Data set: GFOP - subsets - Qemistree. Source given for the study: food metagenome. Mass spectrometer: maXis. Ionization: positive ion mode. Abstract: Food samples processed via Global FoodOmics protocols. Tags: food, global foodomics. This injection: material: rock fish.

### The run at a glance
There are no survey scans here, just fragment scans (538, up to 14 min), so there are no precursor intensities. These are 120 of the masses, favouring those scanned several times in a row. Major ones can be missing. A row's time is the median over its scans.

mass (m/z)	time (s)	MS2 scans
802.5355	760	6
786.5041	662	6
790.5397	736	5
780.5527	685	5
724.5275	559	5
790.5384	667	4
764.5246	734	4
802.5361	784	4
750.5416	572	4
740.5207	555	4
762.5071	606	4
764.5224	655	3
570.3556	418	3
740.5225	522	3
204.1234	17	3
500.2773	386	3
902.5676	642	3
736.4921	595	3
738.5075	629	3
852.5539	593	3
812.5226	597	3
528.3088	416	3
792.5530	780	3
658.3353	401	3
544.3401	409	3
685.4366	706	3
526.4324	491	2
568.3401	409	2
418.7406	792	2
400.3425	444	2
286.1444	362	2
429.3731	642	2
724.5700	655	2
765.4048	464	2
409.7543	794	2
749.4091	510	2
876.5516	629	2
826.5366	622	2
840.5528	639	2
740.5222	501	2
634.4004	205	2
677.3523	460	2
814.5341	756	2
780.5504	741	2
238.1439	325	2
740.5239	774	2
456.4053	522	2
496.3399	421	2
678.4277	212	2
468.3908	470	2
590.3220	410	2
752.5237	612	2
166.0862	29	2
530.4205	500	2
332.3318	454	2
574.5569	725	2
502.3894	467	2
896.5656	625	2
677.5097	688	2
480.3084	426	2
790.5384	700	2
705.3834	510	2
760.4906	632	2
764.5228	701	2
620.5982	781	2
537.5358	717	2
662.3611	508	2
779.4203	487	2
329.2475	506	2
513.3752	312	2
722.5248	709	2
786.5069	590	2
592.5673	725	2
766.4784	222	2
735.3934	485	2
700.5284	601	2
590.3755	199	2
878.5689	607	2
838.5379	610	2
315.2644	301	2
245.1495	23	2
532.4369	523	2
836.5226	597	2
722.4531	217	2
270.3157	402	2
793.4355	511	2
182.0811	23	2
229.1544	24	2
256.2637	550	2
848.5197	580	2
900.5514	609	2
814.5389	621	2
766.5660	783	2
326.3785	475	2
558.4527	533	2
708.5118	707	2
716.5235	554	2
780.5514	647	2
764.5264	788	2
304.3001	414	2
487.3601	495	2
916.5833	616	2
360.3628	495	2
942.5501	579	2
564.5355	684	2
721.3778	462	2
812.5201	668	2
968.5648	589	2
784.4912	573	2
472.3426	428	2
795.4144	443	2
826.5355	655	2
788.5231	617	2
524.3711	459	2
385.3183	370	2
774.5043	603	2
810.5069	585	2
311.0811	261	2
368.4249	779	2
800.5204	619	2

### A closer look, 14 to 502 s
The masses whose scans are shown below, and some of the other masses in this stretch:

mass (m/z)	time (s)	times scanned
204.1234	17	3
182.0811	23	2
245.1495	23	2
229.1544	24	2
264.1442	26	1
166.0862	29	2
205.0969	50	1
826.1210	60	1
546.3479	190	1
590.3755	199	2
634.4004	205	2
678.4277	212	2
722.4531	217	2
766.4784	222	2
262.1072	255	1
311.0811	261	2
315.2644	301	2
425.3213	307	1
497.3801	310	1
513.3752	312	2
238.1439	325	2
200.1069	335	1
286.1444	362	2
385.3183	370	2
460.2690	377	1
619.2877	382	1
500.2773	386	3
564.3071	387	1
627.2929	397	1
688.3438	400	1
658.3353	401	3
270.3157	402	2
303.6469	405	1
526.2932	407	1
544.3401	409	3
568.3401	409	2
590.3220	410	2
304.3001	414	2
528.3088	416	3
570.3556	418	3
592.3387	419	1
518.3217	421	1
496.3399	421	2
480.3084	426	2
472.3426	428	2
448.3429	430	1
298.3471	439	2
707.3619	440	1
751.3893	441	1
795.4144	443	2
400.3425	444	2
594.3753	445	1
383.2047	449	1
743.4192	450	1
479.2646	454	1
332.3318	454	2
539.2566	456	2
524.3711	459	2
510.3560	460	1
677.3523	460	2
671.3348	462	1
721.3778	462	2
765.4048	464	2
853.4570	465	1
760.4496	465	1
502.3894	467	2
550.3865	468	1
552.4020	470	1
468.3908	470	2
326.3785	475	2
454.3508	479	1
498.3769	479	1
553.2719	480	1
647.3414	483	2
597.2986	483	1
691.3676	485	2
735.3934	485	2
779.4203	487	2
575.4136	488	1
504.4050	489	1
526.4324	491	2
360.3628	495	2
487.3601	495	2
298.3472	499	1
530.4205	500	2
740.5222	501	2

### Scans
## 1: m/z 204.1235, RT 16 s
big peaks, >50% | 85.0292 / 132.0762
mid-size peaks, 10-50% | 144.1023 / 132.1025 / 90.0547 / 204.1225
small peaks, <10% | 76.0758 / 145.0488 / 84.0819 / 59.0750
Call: The ion is C9H18NO4+. A better scan would help confirm this.
Peak assignments: m/z 76.0758 C3H10NO+ | m/z 85.0292 C4H5O2+ | m/z 90.0547 C3H8NO2+ | m/z 132.1025 C6H14NO2+ loss of C3H4O2 | m/z 144.1023 C7H14NO2+ loss of C2H4O2 | m/z 145.0488 C6H9O4+ loss of C3H9N | m/z 204.1225 C9H18NO4+ precursor

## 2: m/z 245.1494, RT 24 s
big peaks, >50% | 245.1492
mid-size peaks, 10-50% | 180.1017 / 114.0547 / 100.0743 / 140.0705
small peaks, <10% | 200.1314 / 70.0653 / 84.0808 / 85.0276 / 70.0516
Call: Best ion formula, uncertain: C11H21N2O4+.
Peak assignments: m/z 70.0653 C4H8N+ | m/z 84.0808 C5H10N+ | m/z 85.0276 C4H5O2+ | m/z 114.0547 C5H8NO2+ | m/z 140.0705 C7H10NO2+ | m/z 180.1017 C10H14NO2+ | m/z 245.1492 C11H21N2O4+ precursor

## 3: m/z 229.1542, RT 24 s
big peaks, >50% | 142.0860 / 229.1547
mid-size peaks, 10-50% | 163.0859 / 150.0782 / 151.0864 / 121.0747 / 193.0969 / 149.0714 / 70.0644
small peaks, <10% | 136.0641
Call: Ion C11H21N2O3+, likely [M+H]+ of C11H20N2O3; structure open. A better scan would help confirm this.
Peak assignments: m/z 70.0644 C4H8N+ | m/z 142.0860 C7H12NO2+ loss of C4H9NO | m/z 149.0714 C8H9N2O+ | m/z 150.0782 C8H10N2O+• | m/z 151.0864 C8H11N2O+ | m/z 163.0859 C9H11N2O+ | m/z 229.1547 C11H21N2O3+ precursor

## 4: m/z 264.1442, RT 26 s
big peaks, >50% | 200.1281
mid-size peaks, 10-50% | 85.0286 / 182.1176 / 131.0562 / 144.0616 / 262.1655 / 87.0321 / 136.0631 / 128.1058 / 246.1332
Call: Best ion formula, uncertain: C11H22NO6+. This ion alone may not settle the call.
Peak assignments: m/z 85.0286 C4H5O2+ | m/z 128.1058 C7H14NO+ | m/z 182.1176 C10H16NO2+ | m/z 200.1281 C10H18NO3+ loss of CH2O2 + H2O | m/z 246.1332 C11H20NO5+ loss of H2O

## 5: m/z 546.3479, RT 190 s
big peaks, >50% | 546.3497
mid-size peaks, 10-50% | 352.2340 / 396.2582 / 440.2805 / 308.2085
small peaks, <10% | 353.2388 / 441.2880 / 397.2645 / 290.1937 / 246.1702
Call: Ion C24H52NO12+, likely [M+H]+ of C24H51NO12; structure open.

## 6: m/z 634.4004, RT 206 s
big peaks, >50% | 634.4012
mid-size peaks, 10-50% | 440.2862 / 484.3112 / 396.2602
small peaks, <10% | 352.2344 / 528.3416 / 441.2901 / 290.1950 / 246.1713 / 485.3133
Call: Best ion formula, uncertain: C28H60NO14+.
Peak assignments: m/z 290.1950 C14H28NO5+ | m/z 440.2862 C20H42NO9+ | m/z 484.3112 C22H46NO10+ | m/z 634.4012 C28H60NO14+ precursor

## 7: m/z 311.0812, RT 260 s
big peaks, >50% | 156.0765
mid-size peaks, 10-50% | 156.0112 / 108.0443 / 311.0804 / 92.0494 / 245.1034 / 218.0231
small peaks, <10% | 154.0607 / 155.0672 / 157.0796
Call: [M+H]+ of C12H14N4O4S, probably Sulfadimethoxine, COc1cc(NS(=O)(=O)c2ccc(N)cc2)nc(OC)n1.
Peak assignments: m/z 92.0494 C6H6N+ (*c1ccc(N)cc1) | m/z 108.0443 C6H6NO+ | m/z 154.0607 C6H8N3O2+ (*Nc1cc(OC)nc(OC)n1) | m/z 156.0112 C6H6NO2S+ (*S(=O)(=O)c1ccc(N)cc1) | m/z 156.0765 C6H10N3O2+ (*Nc1cc(OC)nc(OC)n1) | m/z 218.0231 C6H8N3O4S+ (*S(=O)(=O)Nc1cc(OC)nc(OC)n1) | m/z 245.1034 C12H13N4O2+ loss of H2O2S | m/z 311.0804 C12H15N4O4S+ precursor
Chance of each structure for C12H14N4O4S [M+H]+: 79% Sulfadimethoxine, COc1cc(NS(=O)(=O)c2ccc(N)cc2)nc(OC)n1 | 9% sulphamoprine, COc1cc(OC)nc(NS(=O)(=O)c2ccc(N)cc2)n1 | 5% Sulfadoxine, COc1ncnc(NS(=O)(=O)c2ccc(N)cc2)c1OC | 7% not listed

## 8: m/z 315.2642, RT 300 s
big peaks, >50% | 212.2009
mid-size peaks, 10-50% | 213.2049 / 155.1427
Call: [M+H]+ of C17H34N2O3; best candidate, uncertain: 2-[3-(decanoylamino)propyl-dimethylazaniumyl]acetate, CCCCCCCCCC(=O)NCCC[N+](C)(C)CC(=O)[O-].
Peak assignments: m/z 155.1427 C10H19O+ | m/z 212.2009 C13H26NO+
Chance of each structure for C17H34N2O3 [M+H]+: 54% 2-[3-(decanoylamino)propyl-dimethylazaniumyl]acetate, CCCCCCCCCC(=O)NCCC[N+](C)(C)CC(=O)[O-] | 46% not listed

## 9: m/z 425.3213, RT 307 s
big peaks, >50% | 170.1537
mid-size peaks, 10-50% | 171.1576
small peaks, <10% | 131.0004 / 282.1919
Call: By mass alone: 170.1537 C10H20NO+. Tentative formulas, best first: C20H45N2O7+ 0.10. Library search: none.

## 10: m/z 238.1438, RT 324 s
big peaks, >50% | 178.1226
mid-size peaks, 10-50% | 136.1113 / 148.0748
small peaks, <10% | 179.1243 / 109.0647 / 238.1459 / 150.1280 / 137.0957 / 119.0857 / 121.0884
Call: Ion C13H20NO3+, likely [M+H]+ of C13H19NO3; structure open.
Peak assignments: m/z 109.0647 C7H9O+ | m/z 119.0857 C9H11+ | m/z 136.1113 C9H14N+ | m/z 137.0957 C9H13O+ | m/z 148.0748 C9H10NO+ loss of C4H10O2 | m/z 150.1280 C10H16N+ loss of C3H4O3 | m/z 178.1226 C11H16NO+ loss of C2H4O2 | m/z 238.1459 C13H20NO3+ precursor

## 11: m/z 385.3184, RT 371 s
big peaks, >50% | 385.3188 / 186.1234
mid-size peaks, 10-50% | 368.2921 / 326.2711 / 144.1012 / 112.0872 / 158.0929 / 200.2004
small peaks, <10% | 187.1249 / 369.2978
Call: [M+H]+ of C20H40N4O3; probably Ethyl lauroyl arginate, CCCCCCCCCCCC(=O)NC(CCCN=C(N)N)C(=O)OCC or a near isomer. Class: Carboxylic acids and derivatives.
Peak assignments: m/z 112.0872 C5H10N3+ | m/z 144.1012 C7H14NO2+ | m/z 158.0929 C6H12N3O2+ | m/z 186.1234 C8H16N3O2+ | m/z 200.2004 C12H26NO+ | m/z 385.3188 C20H41N4O3+ precursor

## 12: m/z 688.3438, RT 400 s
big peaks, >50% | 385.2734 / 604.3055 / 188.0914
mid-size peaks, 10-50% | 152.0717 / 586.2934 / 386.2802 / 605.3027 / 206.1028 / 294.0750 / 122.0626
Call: [M+H]+ of C33H54NO12P; a weak lead is CCC=CCC=CCC=CCC=CCC=CCC=CCCC(=O)OC(CO)COP(=O)(O)OCCNCC1(O)OCC(O)C(O)C1O or something close to it.
Peak assignments: m/z 188.0914 C8H14NO4+ | m/z 206.1028 C8H16NO5+ | m/z 294.0750 C17H12NO4+ | m/z 385.2734 C25H37O3+ | m/z 386.2802 C21H41NO3P+ | m/z 586.2934 C32H45NO7P+
Chance of each structure for C33H54NO12P [M+H]+: 37% CCC=CCC=CCC=CCC=CCC=CCC=CCCC(=O)OC(CO)COP(=O)(O)OCCNCC1(O)OCC(O)C(O)C1O | 33% CCC=CCC=CCC=CCC=CCC=CCC=CCCC(=O)OCC(O)COP(=O)(O)OCCNCC1(O)OCC(O)C(O)C1O | 30% not listed

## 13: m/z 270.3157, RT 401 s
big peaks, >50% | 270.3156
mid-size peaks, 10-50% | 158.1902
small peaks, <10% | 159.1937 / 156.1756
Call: [M]+ of C18H40N, probably Dimethyldioctylammonium, CCCCCCCC[N+](C)(C)CCCCCCCC. Class: Organonitrogen compounds.
Peak assignments: m/z 158.1902 C10H24N+ | m/z 270.3156 C18H40N+ precursor
Chance of each structure for C18H40N [M]+: 83% Dimethyldioctylammonium, CCCCCCCC[N+](C)(C)CCCCCCCC | 17% not listed

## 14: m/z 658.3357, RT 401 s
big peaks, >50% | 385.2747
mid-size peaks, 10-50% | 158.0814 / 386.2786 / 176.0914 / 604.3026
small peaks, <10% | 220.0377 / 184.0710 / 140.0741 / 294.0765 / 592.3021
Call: Neutral losses: 3 H2O to 604.3026. By mass alone: 158.0814 C7H12NO3+. No formula scored well. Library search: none.

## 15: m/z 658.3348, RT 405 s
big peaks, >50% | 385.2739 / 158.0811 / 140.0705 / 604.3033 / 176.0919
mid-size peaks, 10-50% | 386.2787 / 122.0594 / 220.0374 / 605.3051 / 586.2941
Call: Neutral losses: 3 H2O to 604.3033. By mass alone: 158.0811 C7H12NO3+, 140.0705 C7H10NO2+. No formula scored well. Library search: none.

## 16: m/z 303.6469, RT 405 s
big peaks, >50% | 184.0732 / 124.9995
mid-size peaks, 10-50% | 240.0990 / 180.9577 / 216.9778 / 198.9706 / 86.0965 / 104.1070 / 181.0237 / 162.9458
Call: By mass alone: 86.0965 C5H12N+. No formula scored well. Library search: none.

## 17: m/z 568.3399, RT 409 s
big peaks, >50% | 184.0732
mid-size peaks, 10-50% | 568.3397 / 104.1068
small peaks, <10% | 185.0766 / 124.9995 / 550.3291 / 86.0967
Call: LPC 22:6, C30H50NO7P, [M+H]+; lysophosphatidylcholine by its class-specific fragments.
Peak assignments: m/z 104.1068 C5H14NO+ | m/z 124.9995 C2H6O4P+ | m/z 550.3291 C30H49NO6P+ loss of H2O | m/z 568.3397 C30H51NO7P+ precursor

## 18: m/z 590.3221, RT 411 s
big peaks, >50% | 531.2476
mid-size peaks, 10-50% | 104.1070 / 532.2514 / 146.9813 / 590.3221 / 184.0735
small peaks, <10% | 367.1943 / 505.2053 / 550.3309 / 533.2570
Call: Comes out with scan 17, and together they fit one molecule, C30H50NO7P, as [M+H]+ there and [M+Na]+ here. A weak lead: LPC 22:6, C30H50NO7P, [M+Na]+.
Peak assignments: m/z 104.1070 C5H14NO+ | m/z 146.9813 C2H5NaO4P+ | m/z 531.2476 C27H41NaO7P+ loss of C3H9N

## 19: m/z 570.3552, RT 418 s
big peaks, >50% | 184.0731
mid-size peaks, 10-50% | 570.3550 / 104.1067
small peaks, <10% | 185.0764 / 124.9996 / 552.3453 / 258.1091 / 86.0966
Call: Lipid: LPC 22:5 (C30H52NO7P, [M+H]+). Double-bond position and branching are not determined.
Peak assignments: m/z 104.1067 C5H14NO+ | m/z 124.9996 C2H6O4P+ | m/z 552.3453 C30H51NO6P+ loss of H2O | m/z 570.3550 C30H53NO7P+ precursor

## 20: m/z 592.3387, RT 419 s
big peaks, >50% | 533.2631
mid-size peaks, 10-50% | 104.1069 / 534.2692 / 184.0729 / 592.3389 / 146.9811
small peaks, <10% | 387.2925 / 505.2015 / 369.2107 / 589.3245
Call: Elutes with scan 19, and the two masses fit one molecule, C30H52NO7P, as [M+H]+ there and [M+Na]+ here. A weak lead: LPC 22:5, C30H52NO7P, [M+Na]+.
Peak assignments: m/z 104.1069 C5H14NO+ | m/z 146.9811 C2H5NaO4P+ | m/z 533.2631 C27H43NaO7P+ loss of C3H9N | m/z 592.3389 C30H52NNaO7P+ precursor

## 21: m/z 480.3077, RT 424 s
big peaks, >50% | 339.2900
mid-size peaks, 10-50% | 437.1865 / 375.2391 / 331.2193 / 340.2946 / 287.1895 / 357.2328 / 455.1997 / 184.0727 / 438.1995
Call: The ion is C23H47NO7P+.

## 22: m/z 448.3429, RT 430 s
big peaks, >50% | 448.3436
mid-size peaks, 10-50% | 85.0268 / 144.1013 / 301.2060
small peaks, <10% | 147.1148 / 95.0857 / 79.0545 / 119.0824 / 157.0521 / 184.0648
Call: The ion is C27H46NO4+.

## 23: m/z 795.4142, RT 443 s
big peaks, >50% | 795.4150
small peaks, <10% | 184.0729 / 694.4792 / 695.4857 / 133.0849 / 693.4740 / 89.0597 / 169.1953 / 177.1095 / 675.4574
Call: By mass alone: 169.1953 C12H25+, 89.0597 C4H9O2+. Possible markers: 89.0597 (polyethylene glycol unit). No formula scored well. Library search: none.

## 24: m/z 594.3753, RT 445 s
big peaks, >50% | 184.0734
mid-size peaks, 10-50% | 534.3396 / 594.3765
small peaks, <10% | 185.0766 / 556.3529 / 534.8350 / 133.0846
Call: Tentative formulas, best first: C31H52N3O8+ 0.16. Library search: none.

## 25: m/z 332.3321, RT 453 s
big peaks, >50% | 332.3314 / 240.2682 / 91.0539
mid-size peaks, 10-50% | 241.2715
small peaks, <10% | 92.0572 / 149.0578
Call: Benzyl-dimethyl-tetradecylammonium, CCCCCCCCCCCCCC[N+](C)(C)Cc1ccccc1 or a close isomer (C23H42N, [M]+). Class: Benzene and substituted derivatives.
Peak assignments: m/z 91.0539 C7H7+ | m/z 240.2682 C16H34N+ loss of C7H8 | m/z 332.3314 C23H42N+ precursor

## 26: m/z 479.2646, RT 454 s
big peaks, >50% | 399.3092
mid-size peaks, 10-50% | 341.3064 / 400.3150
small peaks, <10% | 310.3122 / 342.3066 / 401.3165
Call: Best ion formula, uncertain: C21H44NaO8S+.

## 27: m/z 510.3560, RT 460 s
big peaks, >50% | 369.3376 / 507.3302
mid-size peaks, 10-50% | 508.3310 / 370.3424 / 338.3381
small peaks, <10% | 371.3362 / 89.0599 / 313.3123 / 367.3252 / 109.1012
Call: LPE 20:0, C25H52NO7P, [M+H]+; lysophosphatidylethanolamine by its class-specific fragments.
Peak assignments: m/z 109.1012 C8H13+

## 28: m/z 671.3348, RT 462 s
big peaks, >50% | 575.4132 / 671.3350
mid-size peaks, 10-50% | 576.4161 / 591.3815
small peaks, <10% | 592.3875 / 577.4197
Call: Best ion formula, uncertain: C39H52KO7+. This ion alone may not settle the call. Much of the strong signal is not assigned to this ion.

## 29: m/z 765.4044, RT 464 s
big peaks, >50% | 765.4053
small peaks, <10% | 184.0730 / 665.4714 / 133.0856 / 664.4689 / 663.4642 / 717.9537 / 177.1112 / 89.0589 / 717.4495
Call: By mass alone: 133.0856 C6H13O3+, 89.0589 C4H9O2+. Possible markers: 133.0856 (polyethylene glycol unit), 89.0589 (polyethylene glycol unit). No formula scored well. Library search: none.

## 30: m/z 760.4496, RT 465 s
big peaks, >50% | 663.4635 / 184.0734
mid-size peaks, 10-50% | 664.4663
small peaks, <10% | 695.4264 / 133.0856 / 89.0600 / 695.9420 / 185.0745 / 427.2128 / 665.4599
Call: By mass alone: 133.0856 C6H13O3+, 89.0600 C4H9O2+. No formula scored well. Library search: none.

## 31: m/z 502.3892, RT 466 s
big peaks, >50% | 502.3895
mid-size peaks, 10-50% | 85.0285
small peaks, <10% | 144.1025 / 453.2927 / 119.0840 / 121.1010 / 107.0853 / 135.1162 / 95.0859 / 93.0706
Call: The ion is C31H52NO4+.
Peak assignments: m/z 85.0285 C4H5O2+ | m/z 93.0706 C7H9+ | m/z 95.0859 C7H11+ | m/z 107.0853 C8H11+ | m/z 121.1010 C9H13+ | m/z 135.1162 C10H15+ | m/z 144.1025 C7H14NO2+ | m/z 502.3895 C31H52NO4+ precursor

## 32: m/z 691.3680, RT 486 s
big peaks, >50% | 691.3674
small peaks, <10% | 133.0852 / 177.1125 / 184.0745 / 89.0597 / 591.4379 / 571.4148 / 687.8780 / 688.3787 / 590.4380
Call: By mass alone: 89.0597 C4H9O2+. Possible markers: 89.0597 (polyethylene glycol unit). No formula scored well. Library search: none.

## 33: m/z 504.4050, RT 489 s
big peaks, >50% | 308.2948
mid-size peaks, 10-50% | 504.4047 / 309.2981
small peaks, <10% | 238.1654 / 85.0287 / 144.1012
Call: Tentative formulas, best first: C31H54NO4+ 0.73. The first would be C31H53NO4 as [M+H]+. Assuming C31H54NO4+: assigned product ions: 308.2948 C20H38NO+, 85.0287 C4H5O2+. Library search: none.

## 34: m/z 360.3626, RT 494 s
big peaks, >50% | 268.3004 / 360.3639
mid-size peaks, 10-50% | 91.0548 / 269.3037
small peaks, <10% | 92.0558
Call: [M]+ of C25H46N; probably Cetalkonium, CCCCCCCCCCCCCCCC[N+](C)(C)Cc1ccccc1 or a near isomer. Class: Benzene and substituted derivatives. A better scan would help confirm this.
Peak assignments: m/z 91.0548 C7H7+ | m/z 268.3004 C18H38N+ loss of C7H8 | m/z 360.3639 C25H46N+ precursor

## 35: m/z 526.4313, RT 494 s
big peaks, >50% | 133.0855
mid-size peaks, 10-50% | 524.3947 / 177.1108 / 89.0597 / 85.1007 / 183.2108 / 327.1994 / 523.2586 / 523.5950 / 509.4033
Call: Best ion formula, uncertain: C27H60NO8+.
Peak assignments: m/z 85.1007 C6H13+ | m/z 183.2108 C13H27+ | m/z 327.1994 C14H31O8+ | m/z 509.4033 C27H57O8+ loss of NH3

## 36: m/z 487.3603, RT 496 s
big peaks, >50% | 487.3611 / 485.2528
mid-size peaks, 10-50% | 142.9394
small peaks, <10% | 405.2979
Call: Best ion formula, uncertain: C25H52NaO7+. This ion alone may not settle the call.

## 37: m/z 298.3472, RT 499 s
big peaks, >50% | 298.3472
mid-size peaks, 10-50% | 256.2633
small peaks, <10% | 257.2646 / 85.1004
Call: Best ion formula, uncertain: C20H44N+. A better scan would help confirm this.

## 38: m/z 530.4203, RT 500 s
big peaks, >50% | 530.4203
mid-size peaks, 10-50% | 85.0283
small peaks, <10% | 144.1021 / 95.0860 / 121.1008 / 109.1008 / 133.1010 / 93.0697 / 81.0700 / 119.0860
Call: acylcarnitine; CAR 26:5; C33H55NO4; [M+H]+.
Peak assignments: m/z 81.0700 C6H9+ | m/z 85.0283 C4H5O2+ | m/z 93.0697 C7H9+ | m/z 95.0860 C7H11+ | m/z 109.1008 C8H13+ | m/z 119.0860 C9H11+ | m/z 121.1008 C9H13+ | m/z 133.1010 C10H13+ | m/z 144.1021 C7H14NO2+ | m/z 530.4203 C33H56NO4+ precursor

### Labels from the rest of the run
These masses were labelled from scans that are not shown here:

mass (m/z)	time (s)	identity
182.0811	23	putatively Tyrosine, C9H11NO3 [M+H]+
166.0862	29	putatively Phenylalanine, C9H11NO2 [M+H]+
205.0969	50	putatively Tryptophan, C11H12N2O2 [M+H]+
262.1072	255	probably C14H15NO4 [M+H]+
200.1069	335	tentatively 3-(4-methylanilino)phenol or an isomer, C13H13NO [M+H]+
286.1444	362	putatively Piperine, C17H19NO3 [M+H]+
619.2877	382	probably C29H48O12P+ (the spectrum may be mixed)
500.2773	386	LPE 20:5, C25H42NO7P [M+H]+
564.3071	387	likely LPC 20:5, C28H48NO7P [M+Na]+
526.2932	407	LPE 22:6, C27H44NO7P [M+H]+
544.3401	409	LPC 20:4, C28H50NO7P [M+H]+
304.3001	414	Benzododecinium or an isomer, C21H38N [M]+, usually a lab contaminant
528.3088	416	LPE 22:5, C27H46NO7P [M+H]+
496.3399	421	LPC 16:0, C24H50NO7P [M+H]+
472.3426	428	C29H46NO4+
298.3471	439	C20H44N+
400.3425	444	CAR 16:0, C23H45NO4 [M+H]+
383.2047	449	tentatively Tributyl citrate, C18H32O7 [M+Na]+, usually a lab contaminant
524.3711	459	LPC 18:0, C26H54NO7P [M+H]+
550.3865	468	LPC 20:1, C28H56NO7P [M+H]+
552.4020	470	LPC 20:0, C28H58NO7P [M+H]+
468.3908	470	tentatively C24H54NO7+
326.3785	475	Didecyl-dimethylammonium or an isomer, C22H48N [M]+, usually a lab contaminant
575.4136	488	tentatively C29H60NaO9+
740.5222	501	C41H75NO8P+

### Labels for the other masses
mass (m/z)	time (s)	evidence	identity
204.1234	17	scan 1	probably C9H18NO4+
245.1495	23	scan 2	tentatively C11H21N2O4+
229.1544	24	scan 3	probably C11H20N2O3 [M+H]+
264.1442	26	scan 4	tentatively C11H22NO6+
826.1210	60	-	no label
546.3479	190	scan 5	probably C24H51NO12 [M+H]+, in a PEG-type series, so probably a contaminant
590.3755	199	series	probably a PEG-type polymer or detergent, in a series 44.026 Da apart in neutral mass
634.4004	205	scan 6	tentatively C28H60NO14+, in a PEG-type series, so probably a contaminant
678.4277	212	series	probably a PEG-type polymer or detergent, in a series 44.026 Da apart in neutral mass
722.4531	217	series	probably a PEG-type polymer or detergent, in a series 44.026 Da apart in neutral mass
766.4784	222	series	probably a PEG-type polymer or detergent, in a series 44.026 Da apart in neutral mass
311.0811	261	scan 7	likely Sulfadimethoxine, C12H14N4O4S [M+H]+, often an added standard
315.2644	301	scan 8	tentatively 2-[3-(decanoylamino)propyl-dimethylazaniumyl]acetate, C17H34N2O3 [M+H]+, usually a lab contaminant
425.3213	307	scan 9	no label
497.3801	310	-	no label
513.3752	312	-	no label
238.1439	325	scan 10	probably C13H19NO3 [M+H]+
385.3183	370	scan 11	likely Ethyl lauroyl arginate or an isomer, C20H40N4O3 [M+H]+
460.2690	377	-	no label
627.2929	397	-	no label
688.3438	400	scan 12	tentatively CCC=CCC=CCC=CCC=CCC=CCC=CCCC(=O)OC(CO)COP(=O)(O)OCCNCC1(O)OCC(O)C(O)C1O or an isomer, C33H54NO12P [M+H]+
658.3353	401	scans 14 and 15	no label
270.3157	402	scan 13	likely Dimethyldioctylammonium, C18H40N [M]+, usually a lab contaminant
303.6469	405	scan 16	no label
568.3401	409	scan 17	LPC 22:6, C30H50NO7P [M+H]+
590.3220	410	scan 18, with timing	probably [M+Na]+ of the molecule that gives 568.3401 (LPC 22:6)
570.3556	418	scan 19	LPC 22:5, C30H52NO7P [M+H]+
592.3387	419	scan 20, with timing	probably [M+Na]+ of the molecule that gives 570.3556 (LPC 22:5)
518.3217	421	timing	probably [M+Na]+ of the molecule that gives 496.3399 (LPC 16:0)
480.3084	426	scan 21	probably C23H47NO7P+
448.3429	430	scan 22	probably C27H46NO4+
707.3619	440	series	probably a PEG-type polymer or detergent, in a series 44.026 Da apart in neutral mass
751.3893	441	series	probably a PEG-type polymer or detergent, in a series 44.026 Da apart in neutral mass
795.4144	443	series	probably a PEG-type polymer or detergent, in a series 44.026 Da apart in neutral mass
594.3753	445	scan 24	no label
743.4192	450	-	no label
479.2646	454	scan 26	tentatively C21H44NaO8S+
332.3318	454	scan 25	Benzyl-dimethyl-tetradecylammonium or an isomer, C23H42N [M]+, usually a lab contaminant
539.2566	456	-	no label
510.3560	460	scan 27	LPE 20:0, C25H52NO7P [M+H]+
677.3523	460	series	probably a PEG-type polymer or detergent, in a series 44.026 Da apart in neutral mass
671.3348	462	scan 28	tentatively C39H52KO7+ (the spectrum may be mixed)
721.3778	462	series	probably a PEG-type polymer or detergent, in a series 44.026 Da apart in neutral mass
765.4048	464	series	probably a PEG-type polymer or detergent, in a series 44.026 Da apart in neutral mass
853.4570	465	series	probably a PEG-type polymer or detergent, in a series 44.026 Da apart in neutral mass
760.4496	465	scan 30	no label
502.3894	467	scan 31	C31H52NO4+
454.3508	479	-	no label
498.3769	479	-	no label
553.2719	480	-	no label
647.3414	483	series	probably a PEG-type polymer or detergent, in a series 44.026 Da apart in neutral mass
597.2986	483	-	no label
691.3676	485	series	probably a PEG-type polymer or detergent, in a series 44.026 Da apart in neutral mass
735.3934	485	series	probably a PEG-type polymer or detergent, in a series 44.026 Da apart in neutral mass
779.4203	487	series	probably a PEG-type polymer or detergent, in a series 44.026 Da apart in neutral mass
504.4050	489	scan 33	no label
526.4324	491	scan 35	tentatively C27H60NO8+
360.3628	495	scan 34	likely Cetalkonium or an isomer, C25H46N [M]+, usually a lab contaminant
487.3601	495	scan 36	tentatively C25H52NaO7+
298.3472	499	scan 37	tentatively C20H44N+
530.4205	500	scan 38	CAR 26:5, C33H55NO4 [M+H]+

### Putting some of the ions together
- At 409 s, 2 masses probably come from one molecule, LPC 22:6 (C30H50NO7P): 568.3401 [M+H]+ and 590.3220 [M+Na]+.
- At 418 s, 2 masses probably come from one molecule, LPC 22:5 (C30H52NO7P): 570.3556 [M+H]+ and 592.3387 [M+Na]+.
- At 421 s, 2 masses probably come from one molecule, LPC 16:0 (C24H50NO7P): 496.3399 [M+H]+ and 518.3217 [M+Na]+.